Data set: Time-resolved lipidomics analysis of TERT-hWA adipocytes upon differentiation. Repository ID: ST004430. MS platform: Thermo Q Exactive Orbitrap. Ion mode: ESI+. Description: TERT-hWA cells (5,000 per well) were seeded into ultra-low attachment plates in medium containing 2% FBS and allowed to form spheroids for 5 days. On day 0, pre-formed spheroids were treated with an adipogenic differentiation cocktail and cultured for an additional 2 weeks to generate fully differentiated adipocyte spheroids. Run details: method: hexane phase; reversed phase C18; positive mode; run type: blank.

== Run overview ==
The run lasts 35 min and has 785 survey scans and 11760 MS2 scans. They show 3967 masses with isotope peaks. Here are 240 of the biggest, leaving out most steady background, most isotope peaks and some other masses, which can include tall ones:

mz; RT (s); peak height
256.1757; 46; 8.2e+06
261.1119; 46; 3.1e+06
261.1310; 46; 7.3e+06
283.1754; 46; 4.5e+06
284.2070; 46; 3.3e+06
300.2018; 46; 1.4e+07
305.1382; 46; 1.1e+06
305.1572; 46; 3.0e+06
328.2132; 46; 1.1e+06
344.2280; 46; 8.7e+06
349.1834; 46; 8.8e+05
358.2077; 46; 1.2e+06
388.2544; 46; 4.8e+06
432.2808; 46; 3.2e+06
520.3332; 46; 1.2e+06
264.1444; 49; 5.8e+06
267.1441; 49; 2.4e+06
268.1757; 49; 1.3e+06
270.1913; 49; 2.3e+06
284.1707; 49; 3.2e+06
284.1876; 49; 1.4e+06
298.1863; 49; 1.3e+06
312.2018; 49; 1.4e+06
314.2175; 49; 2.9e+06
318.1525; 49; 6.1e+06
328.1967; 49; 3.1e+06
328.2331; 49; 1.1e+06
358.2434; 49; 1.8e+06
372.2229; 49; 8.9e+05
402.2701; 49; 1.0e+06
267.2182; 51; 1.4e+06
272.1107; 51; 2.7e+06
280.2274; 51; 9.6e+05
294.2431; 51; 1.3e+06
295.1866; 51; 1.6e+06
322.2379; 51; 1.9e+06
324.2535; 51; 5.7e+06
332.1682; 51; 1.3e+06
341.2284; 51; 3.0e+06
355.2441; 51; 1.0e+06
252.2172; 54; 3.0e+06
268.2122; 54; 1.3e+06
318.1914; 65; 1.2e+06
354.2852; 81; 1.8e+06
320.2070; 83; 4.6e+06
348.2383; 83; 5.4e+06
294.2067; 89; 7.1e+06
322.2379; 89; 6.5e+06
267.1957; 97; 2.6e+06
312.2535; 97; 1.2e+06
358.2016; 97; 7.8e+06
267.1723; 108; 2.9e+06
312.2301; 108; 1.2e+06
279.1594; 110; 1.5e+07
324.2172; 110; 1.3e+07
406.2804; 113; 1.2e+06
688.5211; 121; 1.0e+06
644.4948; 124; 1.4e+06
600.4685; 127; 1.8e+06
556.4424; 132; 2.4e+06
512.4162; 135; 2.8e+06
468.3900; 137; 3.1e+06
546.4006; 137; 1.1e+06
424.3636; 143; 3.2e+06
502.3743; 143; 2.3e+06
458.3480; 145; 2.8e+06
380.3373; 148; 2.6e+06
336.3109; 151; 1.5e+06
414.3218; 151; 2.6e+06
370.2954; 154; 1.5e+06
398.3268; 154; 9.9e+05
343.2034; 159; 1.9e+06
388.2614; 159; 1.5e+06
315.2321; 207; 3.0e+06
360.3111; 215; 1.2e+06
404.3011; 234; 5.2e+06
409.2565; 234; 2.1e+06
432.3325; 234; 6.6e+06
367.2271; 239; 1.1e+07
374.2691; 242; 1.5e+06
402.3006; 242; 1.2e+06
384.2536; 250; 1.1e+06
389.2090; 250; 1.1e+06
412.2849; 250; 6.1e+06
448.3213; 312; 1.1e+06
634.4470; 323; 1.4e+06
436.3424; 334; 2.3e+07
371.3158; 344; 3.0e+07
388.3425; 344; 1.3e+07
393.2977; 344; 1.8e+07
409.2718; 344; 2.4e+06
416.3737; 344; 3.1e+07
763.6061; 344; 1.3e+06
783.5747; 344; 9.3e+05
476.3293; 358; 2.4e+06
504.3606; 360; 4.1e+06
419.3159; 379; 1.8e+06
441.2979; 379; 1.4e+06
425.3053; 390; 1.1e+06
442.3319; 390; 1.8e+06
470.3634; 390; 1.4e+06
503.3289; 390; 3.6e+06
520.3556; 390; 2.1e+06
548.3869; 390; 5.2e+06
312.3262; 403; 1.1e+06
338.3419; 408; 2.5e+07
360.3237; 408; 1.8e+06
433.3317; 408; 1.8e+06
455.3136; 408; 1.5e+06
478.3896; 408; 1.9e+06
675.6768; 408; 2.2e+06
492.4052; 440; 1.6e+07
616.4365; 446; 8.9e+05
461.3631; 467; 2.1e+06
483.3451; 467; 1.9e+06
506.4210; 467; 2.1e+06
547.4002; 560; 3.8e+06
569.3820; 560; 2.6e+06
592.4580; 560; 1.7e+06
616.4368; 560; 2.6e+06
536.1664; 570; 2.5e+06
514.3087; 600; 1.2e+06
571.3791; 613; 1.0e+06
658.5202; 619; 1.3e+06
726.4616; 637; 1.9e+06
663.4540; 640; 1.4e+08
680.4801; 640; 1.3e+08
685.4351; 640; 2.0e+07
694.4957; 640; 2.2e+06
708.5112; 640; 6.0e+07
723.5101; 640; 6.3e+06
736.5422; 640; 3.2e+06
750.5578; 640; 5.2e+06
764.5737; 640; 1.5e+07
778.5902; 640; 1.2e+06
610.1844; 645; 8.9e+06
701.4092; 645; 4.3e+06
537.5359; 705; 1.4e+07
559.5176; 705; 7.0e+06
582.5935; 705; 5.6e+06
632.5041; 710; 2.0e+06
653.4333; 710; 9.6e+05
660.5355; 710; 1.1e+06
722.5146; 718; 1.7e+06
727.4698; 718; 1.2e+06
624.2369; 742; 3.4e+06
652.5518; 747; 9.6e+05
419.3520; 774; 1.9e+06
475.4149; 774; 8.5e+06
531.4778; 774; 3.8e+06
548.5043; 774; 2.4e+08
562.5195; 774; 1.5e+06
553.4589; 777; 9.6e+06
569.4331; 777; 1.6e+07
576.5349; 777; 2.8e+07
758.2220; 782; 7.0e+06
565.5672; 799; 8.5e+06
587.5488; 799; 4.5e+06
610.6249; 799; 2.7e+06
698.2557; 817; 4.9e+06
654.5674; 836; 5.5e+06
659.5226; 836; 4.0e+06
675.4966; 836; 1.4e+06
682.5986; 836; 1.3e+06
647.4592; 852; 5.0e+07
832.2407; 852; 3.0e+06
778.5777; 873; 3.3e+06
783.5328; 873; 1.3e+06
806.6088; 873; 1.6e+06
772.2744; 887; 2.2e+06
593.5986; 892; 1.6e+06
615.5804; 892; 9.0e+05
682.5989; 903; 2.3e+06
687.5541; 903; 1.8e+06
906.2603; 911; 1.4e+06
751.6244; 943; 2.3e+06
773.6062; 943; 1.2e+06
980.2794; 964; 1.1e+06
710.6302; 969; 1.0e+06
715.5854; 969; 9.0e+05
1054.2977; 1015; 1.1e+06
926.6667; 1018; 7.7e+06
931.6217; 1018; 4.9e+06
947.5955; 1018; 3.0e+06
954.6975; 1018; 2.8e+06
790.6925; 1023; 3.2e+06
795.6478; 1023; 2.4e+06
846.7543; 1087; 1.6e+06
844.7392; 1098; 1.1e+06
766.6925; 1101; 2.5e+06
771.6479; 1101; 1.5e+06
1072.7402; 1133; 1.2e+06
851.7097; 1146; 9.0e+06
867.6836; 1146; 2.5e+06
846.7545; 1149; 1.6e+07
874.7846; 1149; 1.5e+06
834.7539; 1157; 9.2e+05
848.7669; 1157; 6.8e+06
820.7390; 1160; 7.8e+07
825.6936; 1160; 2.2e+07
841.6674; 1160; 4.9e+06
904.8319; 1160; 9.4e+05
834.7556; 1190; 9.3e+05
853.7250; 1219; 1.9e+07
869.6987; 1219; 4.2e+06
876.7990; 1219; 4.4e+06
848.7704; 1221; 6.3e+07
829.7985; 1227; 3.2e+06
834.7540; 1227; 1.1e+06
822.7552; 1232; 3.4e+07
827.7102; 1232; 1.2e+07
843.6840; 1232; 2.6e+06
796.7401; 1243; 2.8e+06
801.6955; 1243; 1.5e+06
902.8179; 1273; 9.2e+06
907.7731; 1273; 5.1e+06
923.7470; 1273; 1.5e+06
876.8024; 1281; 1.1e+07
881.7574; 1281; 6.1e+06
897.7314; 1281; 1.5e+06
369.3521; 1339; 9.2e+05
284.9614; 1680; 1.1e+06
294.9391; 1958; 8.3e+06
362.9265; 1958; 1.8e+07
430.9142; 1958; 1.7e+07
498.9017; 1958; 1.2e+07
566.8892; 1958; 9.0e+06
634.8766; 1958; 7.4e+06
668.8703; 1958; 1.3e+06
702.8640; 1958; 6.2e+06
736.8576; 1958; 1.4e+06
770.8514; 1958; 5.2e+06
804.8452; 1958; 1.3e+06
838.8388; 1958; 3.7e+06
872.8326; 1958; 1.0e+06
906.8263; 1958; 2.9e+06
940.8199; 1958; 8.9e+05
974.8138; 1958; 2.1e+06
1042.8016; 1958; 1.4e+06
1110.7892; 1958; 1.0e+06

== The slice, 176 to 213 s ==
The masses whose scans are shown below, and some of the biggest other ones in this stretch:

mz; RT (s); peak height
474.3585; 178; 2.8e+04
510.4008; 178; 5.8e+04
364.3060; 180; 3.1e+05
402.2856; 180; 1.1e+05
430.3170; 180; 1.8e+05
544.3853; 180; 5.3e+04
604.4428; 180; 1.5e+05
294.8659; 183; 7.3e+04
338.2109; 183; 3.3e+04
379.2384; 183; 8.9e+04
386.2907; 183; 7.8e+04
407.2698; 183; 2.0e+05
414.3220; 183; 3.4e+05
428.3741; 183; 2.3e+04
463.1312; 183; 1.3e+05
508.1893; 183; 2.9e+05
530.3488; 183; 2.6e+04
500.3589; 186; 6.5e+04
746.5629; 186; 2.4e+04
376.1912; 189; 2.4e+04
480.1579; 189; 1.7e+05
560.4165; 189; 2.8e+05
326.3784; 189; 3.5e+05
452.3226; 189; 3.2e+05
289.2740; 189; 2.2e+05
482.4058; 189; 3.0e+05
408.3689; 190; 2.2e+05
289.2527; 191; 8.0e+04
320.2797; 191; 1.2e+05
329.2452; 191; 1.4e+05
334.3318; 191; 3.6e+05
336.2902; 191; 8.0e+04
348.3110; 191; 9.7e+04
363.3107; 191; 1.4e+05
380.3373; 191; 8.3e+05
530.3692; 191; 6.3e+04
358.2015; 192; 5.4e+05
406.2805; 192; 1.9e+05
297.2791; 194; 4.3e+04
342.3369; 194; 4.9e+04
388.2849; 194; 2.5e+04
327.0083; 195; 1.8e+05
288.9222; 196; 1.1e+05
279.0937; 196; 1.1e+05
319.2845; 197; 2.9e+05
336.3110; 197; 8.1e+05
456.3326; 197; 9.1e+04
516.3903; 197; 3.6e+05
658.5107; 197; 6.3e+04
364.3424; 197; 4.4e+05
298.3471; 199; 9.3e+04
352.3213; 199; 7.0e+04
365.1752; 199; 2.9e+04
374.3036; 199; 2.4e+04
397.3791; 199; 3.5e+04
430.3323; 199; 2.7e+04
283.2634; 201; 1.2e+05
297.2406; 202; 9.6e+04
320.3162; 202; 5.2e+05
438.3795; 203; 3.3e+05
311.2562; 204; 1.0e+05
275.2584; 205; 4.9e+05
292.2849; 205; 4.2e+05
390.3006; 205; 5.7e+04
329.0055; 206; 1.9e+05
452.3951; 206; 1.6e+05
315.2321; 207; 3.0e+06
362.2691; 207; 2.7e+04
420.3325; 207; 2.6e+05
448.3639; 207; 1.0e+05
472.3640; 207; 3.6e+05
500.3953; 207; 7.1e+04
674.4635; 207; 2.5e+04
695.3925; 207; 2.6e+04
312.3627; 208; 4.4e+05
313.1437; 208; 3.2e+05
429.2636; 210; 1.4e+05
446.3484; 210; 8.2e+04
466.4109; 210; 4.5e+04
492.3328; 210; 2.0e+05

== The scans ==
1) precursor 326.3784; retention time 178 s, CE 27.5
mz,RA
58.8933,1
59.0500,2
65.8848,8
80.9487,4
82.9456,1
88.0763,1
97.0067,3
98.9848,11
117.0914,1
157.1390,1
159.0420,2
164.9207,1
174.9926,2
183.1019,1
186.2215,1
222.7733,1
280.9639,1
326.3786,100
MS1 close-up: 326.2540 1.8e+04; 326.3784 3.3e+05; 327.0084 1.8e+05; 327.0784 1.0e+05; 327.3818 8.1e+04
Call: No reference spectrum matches. Formula: undetermined. Fragments with one fitting formula: 117.0914 C6H13O2+, 88.0763 C4H10NO+.

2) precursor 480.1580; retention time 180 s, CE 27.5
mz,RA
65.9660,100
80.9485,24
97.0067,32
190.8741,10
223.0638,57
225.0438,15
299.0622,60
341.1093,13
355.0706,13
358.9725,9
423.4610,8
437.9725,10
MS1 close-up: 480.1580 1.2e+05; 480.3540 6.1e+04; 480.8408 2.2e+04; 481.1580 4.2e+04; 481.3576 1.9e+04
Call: Reads as siloxane background ion.

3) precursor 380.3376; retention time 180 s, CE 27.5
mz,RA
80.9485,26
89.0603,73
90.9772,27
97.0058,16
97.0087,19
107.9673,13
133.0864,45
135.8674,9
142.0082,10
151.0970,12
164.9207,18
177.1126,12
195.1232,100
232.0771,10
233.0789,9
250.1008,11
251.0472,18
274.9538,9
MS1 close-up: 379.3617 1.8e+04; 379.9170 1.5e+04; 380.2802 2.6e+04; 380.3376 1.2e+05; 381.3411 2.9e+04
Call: [M+NH4]+ of C20H42O5; a weak lead is 3,6,9,12-Tetraoxatetracosan-1-ol, CCCCCCCCCCCCOCCOCCOCCOCCO or something close to it. Class: Organooxygen compounds. A better scan would help confirm this.
Fragment ions:
151.0970 C6H15O4+
195.1232 C8H19O5+

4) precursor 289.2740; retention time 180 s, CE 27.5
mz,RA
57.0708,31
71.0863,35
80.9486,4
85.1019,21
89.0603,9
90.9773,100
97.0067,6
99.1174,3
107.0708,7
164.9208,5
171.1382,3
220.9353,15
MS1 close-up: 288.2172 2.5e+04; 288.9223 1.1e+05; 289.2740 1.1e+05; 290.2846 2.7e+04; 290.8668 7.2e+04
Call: Ion C17H37O3+, likely [M+H]+ of C17H36O3; structure open. Some main peaks are unassigned, so the spectrum may be mixed. The spectrum may be mixed.

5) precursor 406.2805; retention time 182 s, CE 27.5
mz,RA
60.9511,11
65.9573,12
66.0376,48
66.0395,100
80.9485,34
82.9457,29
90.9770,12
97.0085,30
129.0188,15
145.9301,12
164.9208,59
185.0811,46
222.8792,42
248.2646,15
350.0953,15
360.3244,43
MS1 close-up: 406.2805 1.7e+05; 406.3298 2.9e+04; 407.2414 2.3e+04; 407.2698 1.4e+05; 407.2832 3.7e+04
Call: Tentative composition C20H40NO7+. The call may need more than this one scan. Some main peaks are unassigned, so the spectrum may be mixed.

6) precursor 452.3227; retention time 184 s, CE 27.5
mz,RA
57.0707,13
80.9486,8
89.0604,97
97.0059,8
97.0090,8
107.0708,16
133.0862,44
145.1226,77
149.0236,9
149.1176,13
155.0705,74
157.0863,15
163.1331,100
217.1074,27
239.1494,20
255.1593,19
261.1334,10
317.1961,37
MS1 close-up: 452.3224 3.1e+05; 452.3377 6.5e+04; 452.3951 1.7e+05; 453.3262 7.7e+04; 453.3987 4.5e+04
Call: [M+NH4]+ of C22H42O8, probably Bis[2-(2-butoxyethoxy)ethyl] hexandioate, CCCCOCCOCCOC(=O)CCCCC(=O)OCCOCCOCCCC.
Fragment ions:
57.0707 C4H9+ (piece *CCCC)
89.0604 C4H9O2+
107.0708 C4H11O3+
133.0862 C6H13O3+
145.1226 C8H17O2+ (piece *CCOCCOCCCC)
149.0236 C8H5O3+
149.1176 C7H17O3+
155.0705 C8H11O3+
157.0863 C8H13O3+
163.1331 C8H19O3+ (piece *OCCOCCOCCCC)
217.1074 C10H17O5+
239.1494 C10H23O6+
Candidates for C22H42O8 [M+NH4]+, with the chance of each:
Bis[2-(2-butoxyethoxy)ethyl] hexandioate, CCCCOCCOCCOC(=O)CCCCC(=O)OCCOCCOCCCC: 0.71
something else: 0.29

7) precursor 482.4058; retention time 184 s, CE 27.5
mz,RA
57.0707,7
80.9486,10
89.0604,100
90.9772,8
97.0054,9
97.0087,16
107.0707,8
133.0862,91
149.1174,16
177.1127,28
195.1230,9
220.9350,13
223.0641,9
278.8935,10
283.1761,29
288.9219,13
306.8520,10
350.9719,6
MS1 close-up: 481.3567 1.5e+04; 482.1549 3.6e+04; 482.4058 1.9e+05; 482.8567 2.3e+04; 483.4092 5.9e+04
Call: Ion C25H56NO7+, likely [M+NH4]+ of C25H52O7; structure open. Class: Organooxygen compounds.
Fragment ions:
57.0707 C4H9+
107.0707 C4H11O3+
149.1174 C7H17O3+
195.1230 C8H19O5+
283.1761 C12H27O7+
Candidates for C25H52O7 [M+NH4]+, with the chance of each:
CCCCCCCCCCCCCOCCOCCOCCOCCOCCOCCO: 0.27
CCCCCCCCCCCC(C)OCCOCCOCCOCCOCCOCCO (in silico): 0.08
something else: 0.65

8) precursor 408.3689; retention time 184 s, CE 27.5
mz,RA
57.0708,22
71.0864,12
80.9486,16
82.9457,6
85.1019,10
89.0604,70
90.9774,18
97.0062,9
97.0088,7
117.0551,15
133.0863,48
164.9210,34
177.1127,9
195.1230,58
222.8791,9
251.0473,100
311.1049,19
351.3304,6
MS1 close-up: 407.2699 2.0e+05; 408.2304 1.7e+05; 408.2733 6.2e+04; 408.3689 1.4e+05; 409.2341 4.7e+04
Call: Tentative composition C22H50NO5+. The spectrum may be mixed.
Fragment ions:
57.0708 C4H9+
71.0864 C5H11+
85.1019 C6H13+
117.0551 C5H9O3+
195.1230 C8H19O5+
Candidates for C22H46O5 [M+NH4]+, with the chance of each:
2-[2-[2-(2-tetradecoxyethoxy)ethoxy]ethoxy]ethanol, CCCCCCCCCCCCCCOCCOCCOCCOCCO: 0.39
CCCCCCCCCCCCC(C)OCCOCCOCCOCCO (in silico): 0.03
something else: 0.58

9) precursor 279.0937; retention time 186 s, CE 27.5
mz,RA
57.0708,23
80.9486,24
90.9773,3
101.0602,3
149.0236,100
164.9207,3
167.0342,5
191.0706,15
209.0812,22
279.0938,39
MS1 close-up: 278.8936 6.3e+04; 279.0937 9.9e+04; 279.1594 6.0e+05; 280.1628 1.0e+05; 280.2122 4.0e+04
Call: Tentative composition C18H16OP+. Some main peaks are unassigned, so the spectrum may be mixed. The spectrum may be mixed.

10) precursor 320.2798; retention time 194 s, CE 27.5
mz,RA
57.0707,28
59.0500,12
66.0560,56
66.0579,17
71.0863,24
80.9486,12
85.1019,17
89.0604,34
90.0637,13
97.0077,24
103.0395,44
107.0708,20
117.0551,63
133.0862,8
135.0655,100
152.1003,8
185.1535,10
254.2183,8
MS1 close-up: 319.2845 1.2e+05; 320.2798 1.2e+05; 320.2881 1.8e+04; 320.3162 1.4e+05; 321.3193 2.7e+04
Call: Ion C17H38NO4+, likely [M+NH4]+ of C17H34O4; structure open.
Fragment ions:
57.0707 C4H9+
59.0500 C3H7O+
71.0863 C5H11+
85.1019 C6H13+
103.0395 C4H7O3+
107.0708 C4H11O3+
117.0551 C5H9O3+
135.0655 C5H11O4+
Candidates for C17H34O4 [M+NH4]+, with the chance of each:
dodecyl 2-(2-methoxyethoxy)acetate, CCCCCCCCCCCCOC(=O)COCCOC: 0.15
something else: 0.85

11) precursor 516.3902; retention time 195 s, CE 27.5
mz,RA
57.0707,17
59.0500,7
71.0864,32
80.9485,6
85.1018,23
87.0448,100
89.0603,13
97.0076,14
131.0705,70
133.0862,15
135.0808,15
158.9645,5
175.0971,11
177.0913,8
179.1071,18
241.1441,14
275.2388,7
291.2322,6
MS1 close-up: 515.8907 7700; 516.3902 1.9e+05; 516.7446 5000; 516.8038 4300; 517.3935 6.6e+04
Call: Tentative composition C28H54NO7+.
Fragment ions:
57.0707 C4H9+
59.0500 C3H7O+
71.0864 C5H11+
85.1018 C6H13+
87.0448 C4H7O2+
131.0705 C6H11O3+
135.0808 C9H11O+
175.0971 C8H15O4+
177.0913 C11H13O2+
179.1071 C11H15O2+
241.1441 C13H21O4+

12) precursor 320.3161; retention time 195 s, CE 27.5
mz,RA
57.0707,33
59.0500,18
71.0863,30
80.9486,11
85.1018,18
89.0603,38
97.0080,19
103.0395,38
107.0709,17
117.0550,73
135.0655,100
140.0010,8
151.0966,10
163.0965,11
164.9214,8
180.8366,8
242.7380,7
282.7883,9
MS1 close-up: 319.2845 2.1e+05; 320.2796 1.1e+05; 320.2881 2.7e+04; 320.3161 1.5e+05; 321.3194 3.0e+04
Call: Tentative composition C18H42NO3+. A better scan would help confirm this. The spectrum may be mixed.

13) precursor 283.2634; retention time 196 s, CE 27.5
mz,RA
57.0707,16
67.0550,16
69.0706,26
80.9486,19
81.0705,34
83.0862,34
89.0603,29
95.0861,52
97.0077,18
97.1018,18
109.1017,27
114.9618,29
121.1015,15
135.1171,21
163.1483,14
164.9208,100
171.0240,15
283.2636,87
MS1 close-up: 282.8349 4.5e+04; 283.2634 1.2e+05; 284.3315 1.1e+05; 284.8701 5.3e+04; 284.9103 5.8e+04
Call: Ion C18H35O2+, likely [M+H]+ of C18H34O2; structure open.
Fragment ions:
57.0707 C4H9+
67.0550 C5H7+
69.0706 C5H9+
81.0705 C6H9+
83.0862 C6H11+
95.0861 C7H11+
97.1018 C7H13+
109.1017 C8H13+
121.1015 C9H13+
135.1171 C10H15+
283.2636 precursor

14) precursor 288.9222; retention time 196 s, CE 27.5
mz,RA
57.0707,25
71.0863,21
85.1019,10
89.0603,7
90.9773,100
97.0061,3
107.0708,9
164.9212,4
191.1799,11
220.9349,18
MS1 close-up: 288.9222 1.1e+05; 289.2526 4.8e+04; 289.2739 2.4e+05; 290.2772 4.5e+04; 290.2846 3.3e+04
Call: Reads as inorganic or metal-containing ion. A better scan would help confirm this. The spectrum may be mixed.

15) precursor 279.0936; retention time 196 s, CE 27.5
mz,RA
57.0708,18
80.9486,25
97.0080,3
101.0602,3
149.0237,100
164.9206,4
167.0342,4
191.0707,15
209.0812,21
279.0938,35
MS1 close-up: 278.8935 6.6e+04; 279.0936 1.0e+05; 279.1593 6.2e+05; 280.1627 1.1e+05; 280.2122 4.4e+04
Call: Tentative composition C18H16OP+. Some main peaks are unassigned, so the spectrum may be mixed. The spectrum may be mixed.

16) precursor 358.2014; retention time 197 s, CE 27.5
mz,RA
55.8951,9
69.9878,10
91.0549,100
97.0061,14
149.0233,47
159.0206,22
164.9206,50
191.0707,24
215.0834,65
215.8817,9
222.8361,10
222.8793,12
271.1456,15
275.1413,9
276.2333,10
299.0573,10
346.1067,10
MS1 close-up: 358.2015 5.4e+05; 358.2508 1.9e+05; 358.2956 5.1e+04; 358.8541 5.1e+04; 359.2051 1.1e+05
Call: Tentative composition C21H28NO4+. The call may need more than this one scan.

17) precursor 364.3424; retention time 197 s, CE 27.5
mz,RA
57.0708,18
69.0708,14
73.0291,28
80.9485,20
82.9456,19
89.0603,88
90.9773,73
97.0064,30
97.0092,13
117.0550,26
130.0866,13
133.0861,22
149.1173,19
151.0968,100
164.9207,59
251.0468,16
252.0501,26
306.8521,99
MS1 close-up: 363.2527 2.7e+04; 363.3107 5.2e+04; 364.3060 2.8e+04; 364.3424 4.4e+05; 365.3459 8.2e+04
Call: [M+NH4]+ of C20H42O4; a weak lead is 2-[2-(2-tetradecoxyethoxy)ethoxy]ethanol, CCCCCCCCCCCCCCOCCOCCOCCO or something close to it. Some main peaks are unassigned, so the spectrum may be mixed.

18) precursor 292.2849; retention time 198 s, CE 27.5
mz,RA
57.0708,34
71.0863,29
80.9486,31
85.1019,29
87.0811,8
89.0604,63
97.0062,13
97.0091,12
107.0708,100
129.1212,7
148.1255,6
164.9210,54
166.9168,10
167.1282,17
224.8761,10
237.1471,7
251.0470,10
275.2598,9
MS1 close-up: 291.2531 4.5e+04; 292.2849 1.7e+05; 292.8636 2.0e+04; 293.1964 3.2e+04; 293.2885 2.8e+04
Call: Ion C16H38NO3+, likely [M+NH4]+ of C16H34O3; structure open. Class: Organooxygen compounds.
Fragment ions:
57.0708 C4H9+
71.0863 C5H11+
85.1019 C6H13+
87.0811 C5H11O+
107.0708 C4H11O3+
Candidates for C16H34O3 [M+NH4]+, with the chance of each:
2-(2-dodecoxyethoxy)ethanol, CCCCCCCCCCCCOCCOCCO: 0.48
something else: 0.52

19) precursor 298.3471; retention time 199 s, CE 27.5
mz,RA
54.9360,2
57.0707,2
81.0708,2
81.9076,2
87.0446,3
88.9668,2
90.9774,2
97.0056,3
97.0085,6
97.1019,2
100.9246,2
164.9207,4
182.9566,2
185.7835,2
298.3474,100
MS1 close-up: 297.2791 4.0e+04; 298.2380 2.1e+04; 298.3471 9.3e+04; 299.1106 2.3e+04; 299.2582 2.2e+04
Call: Tentative composition C20H44N+.

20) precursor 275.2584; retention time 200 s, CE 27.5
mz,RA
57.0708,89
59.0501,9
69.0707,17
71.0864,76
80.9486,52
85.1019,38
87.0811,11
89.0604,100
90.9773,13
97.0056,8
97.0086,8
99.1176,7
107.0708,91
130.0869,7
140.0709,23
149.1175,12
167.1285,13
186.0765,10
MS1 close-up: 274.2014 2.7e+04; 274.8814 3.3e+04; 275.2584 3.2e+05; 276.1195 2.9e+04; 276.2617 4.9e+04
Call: Appears at about the same time as scan 18, and together they fit one molecule, C16H34O3, as [M+NH4]+ there and [M+H]+ here. [M+H]+ of C16H34O3; a weak lead is 2-(2-dodecoxyethoxy)ethanol, CCCCCCCCCCCCOCCOCCO or something close to it. Class: Organooxygen compounds.
Fragment ions:
57.0708 C4H9+
59.0501 C3H7O+
69.0707 C5H9+
71.0864 C5H11+
85.1019 C6H13+
87.0811 C5H11O+
99.1176 C7H15+
107.0708 C4H11O3+
149.1175 C7H17O3+

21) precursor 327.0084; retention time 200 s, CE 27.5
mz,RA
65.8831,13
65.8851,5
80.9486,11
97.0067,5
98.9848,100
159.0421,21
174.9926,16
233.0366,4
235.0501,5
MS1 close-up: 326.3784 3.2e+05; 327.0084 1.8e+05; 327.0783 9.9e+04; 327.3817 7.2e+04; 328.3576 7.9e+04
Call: Tentative composition C9H19Cl3O4P+. The spectrum may be mixed.

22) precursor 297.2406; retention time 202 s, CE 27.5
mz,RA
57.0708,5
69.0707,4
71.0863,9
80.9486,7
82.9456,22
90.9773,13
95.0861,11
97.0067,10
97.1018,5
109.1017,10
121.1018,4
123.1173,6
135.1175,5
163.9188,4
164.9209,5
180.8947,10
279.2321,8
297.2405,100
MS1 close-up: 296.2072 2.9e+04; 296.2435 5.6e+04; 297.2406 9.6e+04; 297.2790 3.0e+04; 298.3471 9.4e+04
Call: Composition C16H34NaO3+; not identified further. This ion alone may not settle the call.

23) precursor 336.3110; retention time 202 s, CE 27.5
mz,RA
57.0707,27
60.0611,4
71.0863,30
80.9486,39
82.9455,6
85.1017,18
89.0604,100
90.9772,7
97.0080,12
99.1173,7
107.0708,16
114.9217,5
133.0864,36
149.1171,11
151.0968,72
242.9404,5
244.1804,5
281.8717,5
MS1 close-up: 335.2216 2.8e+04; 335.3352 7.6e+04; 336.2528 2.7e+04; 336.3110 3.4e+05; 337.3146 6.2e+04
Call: [M+NH4]+ of C18H38O4; probably Triethylene Glycol Monododecyl Ether, CCCCCCCCCCCCOCCOCCOCCO or a near isomer. Class: Organooxygen compounds.
Fragment ions:
57.0707 C4H9+
71.0863 C5H11+
85.1017 C6H13+
99.1173 C7H15+
107.0708 C4H11O3+
149.1171 C7H17O3+
151.0968 C6H15O4+

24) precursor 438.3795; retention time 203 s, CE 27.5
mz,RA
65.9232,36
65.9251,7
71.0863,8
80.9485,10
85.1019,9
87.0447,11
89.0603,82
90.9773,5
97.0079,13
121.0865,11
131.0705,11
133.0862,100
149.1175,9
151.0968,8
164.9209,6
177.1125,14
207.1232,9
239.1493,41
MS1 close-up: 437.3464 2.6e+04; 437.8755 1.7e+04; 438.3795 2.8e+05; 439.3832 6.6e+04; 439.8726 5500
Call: Ion C23H52NO6+, likely [M+NH4]+ of C23H48O6; structure open. Class: Organooxygen compounds.
Fragment ions:
71.0863 C5H11+
85.1019 C6H13+
87.0447 C4H7O2+
121.0865 C5H13O3+
131.0705 C6H11O3+
149.1175 C7H17O3+
151.0968 C6H15O4+
207.1232 C9H19O5+
239.1493 C10H23O6+
Candidates for C23H48O6 [M+NH4]+, with the chance of each:
2-[2-[2-[2-(2-tridecoxyethoxy)ethoxy]ethoxy]ethoxy]ethanol, CCCCCCCCCCCCCOCCOCCOCCOCCOCCO: 0.15
CCCCCCCCCCCC(C)OCCOCCOCCOCCOCCO (in silico): 0.08
something else: 0.77

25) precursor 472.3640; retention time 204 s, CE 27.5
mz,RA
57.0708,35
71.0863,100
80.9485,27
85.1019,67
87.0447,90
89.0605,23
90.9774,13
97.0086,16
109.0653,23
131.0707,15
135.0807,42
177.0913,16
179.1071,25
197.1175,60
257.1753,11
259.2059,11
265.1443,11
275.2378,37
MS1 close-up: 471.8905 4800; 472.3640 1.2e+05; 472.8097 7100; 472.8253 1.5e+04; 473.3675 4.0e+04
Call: Tentative composition C26H50NO6+. The call may need more than this one scan.
Fragment ions:
57.0708 C4H9+
71.0863 C5H11+
85.1019 C6H13+
87.0447 C4H7O2+
109.0653 C7H9O+
131.0707 C6H11O3+
135.0807 C9H11O+
177.0913 C11H13O2+
179.1071 C11H15O2+
197.1175 C11H17O3+
257.1753 C14H25O4+
259.2059 C18H27O+

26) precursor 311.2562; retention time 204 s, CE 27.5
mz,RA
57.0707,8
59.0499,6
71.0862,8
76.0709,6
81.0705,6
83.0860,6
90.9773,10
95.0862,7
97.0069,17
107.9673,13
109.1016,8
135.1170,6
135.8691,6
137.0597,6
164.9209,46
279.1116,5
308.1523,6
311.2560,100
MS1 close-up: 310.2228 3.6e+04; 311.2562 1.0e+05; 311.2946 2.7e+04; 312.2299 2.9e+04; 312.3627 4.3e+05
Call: Composition C17H36NaO3+; not identified further. This ion alone may not settle the call.

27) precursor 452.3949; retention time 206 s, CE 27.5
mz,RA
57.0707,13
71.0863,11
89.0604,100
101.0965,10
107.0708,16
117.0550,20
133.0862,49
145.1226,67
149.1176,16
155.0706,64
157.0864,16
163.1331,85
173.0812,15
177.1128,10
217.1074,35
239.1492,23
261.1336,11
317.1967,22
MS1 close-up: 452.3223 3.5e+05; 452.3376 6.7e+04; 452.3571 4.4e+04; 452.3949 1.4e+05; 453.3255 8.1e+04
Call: Ion C24H54NO6+, likely [M+NH4]+ of C24H50O6; structure open. The spectrum may be mixed.
Fragment ions:
57.0707 C4H9+
71.0863 C5H11+
101.0965 C6H13O+
107.0708 C4H11O3+
117.0550 C5H9O3+
145.1226 C8H17O2+
149.1176 C7H17O3+
155.0706 C8H11O3+
157.0864 C8H13O3+
163.1331 C8H19O3+
173.0812 C8H13O4+
239.1492 C10H23O6+
Candidates for C24H50O6 [M+NH4]+, with the chance of each:
CCCCCCCCCCCCCCOCCOCCOCCOCCOCCO: 0.19
CCCCCCCCCCOCCOCCOCCOCCOCCOCCCC: 0.09
something else: 0.72

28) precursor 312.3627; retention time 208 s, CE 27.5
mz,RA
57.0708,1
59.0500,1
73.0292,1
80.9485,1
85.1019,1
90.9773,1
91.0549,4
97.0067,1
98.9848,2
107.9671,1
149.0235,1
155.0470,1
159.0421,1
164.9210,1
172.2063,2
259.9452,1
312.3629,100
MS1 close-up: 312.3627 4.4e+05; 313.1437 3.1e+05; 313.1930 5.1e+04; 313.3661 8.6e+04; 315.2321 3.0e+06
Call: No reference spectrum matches. Formula: undetermined. Fragments with one fitting formula: 172.2063 C11H26N+, 91.0549 C7H7+. Commonly read as 91.0549 (benzyl or tropylium), though other structures fit.

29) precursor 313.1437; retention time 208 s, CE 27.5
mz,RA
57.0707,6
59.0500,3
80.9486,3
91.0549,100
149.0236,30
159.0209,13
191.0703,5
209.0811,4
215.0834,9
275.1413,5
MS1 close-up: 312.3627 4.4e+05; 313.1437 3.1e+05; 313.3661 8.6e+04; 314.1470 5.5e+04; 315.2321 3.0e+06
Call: [M+H]+ of C19H20O4; probably Benzyl butyl phthalate, CCCCOC(=O)c1ccccc1C(=O)OCc1ccccc1 or a near isomer. Class: Benzene and substituted derivatives.
Fragment ions:
57.0707 C4H9+
91.0549 C7H7+
149.0236 C8H5O3+
191.0703 C11H11O3+

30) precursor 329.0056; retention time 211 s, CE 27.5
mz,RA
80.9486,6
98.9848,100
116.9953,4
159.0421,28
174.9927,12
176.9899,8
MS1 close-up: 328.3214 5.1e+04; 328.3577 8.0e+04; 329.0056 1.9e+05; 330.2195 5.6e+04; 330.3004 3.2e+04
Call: Tentative composition C9H19Cl3O4P+. What was isolated is the M+2 isotope of that ion.

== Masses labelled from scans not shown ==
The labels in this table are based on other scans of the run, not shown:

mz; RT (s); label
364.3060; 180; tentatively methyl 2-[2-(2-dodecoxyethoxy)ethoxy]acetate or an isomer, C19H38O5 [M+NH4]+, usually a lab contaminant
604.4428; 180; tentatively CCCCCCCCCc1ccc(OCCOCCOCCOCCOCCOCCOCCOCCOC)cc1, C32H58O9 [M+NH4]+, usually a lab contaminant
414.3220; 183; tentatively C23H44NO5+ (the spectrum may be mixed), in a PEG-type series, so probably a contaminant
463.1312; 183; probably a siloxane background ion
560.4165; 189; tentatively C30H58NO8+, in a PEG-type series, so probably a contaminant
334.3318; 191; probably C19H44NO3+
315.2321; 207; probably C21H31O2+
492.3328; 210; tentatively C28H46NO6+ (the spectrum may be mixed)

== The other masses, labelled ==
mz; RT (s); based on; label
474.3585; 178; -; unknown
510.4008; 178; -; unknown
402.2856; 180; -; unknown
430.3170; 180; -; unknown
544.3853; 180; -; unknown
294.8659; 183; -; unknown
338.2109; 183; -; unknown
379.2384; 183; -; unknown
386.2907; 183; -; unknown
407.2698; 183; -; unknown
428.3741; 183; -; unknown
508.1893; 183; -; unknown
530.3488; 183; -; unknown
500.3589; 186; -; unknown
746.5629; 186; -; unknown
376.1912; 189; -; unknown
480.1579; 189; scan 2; probably a siloxane background ion
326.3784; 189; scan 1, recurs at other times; unknown (perhaps background, or a peak's tail)
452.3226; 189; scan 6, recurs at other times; likely Bis[2-(2-butoxyethoxy)ethyl] hexandioate, C22H42O8 [M+NH4]+, usually a lab contaminant (perhaps background, or a peak's tail)
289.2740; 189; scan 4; probably C17H36O3 [M+H]+ (the spectrum may be mixed)
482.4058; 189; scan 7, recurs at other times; probably C25H52O7 [M+NH4]+ (perhaps background, or a peak's tail)
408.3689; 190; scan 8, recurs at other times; tentatively C22H50NO5+ (the spectrum may be mixed) (perhaps background, or a peak's tail)
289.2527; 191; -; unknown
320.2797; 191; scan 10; probably C17H34O4 [M+NH4]+, in a PEG-type series, so probably a contaminant
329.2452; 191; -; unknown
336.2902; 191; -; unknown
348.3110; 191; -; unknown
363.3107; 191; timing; probably [M+H]+ of the molecule that gives 380.3373 (tentatively 3,6,9,12-Tetraoxatetracosan-1-ol or an isomer), usually a lab contaminant
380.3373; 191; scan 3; tentatively 3,6,9,12-Tetraoxatetracosan-1-ol or an isomer, C20H42O5 [M+NH4]+, usually a lab contaminant
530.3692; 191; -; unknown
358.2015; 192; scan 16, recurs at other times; tentatively C21H28NO4+ (perhaps background, or a peak's tail)
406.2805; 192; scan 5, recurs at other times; tentatively C20H40NO7+ (the spectrum may be mixed) (perhaps background, or a peak's tail)
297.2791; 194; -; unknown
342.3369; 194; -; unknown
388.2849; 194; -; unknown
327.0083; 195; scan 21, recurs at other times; tentatively C9H19Cl3O4P+ (the spectrum may be mixed) (perhaps background, or a peak's tail)
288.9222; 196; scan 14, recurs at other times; probably an inorganic or metal-containing ion (perhaps background, or a peak's tail)
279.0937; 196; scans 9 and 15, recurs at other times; tentatively C18H16OP+ (the spectrum may be mixed) (perhaps background, or a peak's tail)
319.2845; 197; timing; probably [M+H]+ of the molecule that gives 336.3110 (likely Triethylene Glycol Monododecyl Ether or an isomer), usually a lab contaminant
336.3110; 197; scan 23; likely Triethylene Glycol Monododecyl Ether or an isomer, C18H38O4 [M+NH4]+, usually a lab contaminant
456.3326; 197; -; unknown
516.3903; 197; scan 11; tentatively C28H54NO7+, in a PEG-type series, so probably a contaminant
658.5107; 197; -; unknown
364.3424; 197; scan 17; tentatively 2-[2-(2-tetradecoxyethoxy)ethoxy]ethanol or an isomer, C20H42O4 [M+NH4]+ (the spectrum may be mixed), usually a lab contaminant
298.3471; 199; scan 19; tentatively C20H44N+
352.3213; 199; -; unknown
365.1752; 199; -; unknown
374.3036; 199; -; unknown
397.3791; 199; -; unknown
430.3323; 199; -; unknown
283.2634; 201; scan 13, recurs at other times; probably C18H34O2 [M+H]+ (perhaps background, or a peak's tail)
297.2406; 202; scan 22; probably C16H34NaO3+
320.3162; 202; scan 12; tentatively C18H42NO3+ (the spectrum may be mixed)
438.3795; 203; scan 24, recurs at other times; probably C23H48O6 [M+NH4]+ (perhaps background, or a peak's tail)
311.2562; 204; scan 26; probably C17H36NaO3+
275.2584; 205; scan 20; tentatively 2-(2-dodecoxyethoxy)ethanol or an isomer, C16H34O3 [M+H]+, usually a lab contaminant
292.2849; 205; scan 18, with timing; probably [M+NH4]+ of the molecule that gives 275.2584 (tentatively 2-(2-dodecoxyethoxy)ethanol or an isomer), usually a lab contaminant
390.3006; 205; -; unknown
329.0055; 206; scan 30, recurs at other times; perhaps an isotope peak of C9H19Cl3O4P+ (perhaps background, or a peak's tail)
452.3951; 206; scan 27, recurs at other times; probably C24H50O6 [M+NH4]+ (the spectrum may be mixed) (perhaps background, or a peak's tail)
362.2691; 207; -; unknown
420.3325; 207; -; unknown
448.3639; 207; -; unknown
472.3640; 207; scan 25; tentatively C26H50NO6+, in a PEG-type series, so probably a contaminant
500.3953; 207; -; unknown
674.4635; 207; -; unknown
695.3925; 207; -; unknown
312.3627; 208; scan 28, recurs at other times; unknown (perhaps background, or a peak's tail)
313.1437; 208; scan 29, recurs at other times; likely Benzyl butyl phthalate or an isomer, C19H20O4 [M+H]+, usually a lab contaminant (perhaps background, or a peak's tail)
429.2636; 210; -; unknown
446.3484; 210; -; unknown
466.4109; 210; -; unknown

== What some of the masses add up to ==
- At 191 s, 2 masses probably come from one molecule, tentatively 3,6,9,12-Tetraoxatetracosan-1-ol or an isomer (C20H42O5), usually a lab contaminant: 380.3373 [M+NH4]+ and 363.3107 [M+H]+.
- At 197 s, 2 masses probably come from one molecule, likely Triethylene Glycol Monododecyl Ether or an isomer (C18H38O4), usually a lab contaminant: 336.3110 [M+NH4]+ and 319.2845 [M+H]+.
- At 205 s, 2 masses probably come from one molecule, tentatively 2-(2-dodecoxyethoxy)ethanol or an isomer (C16H34O3), usually a lab contaminant: 275.2584 [M+H]+ and 292.2849 [M+NH4]+.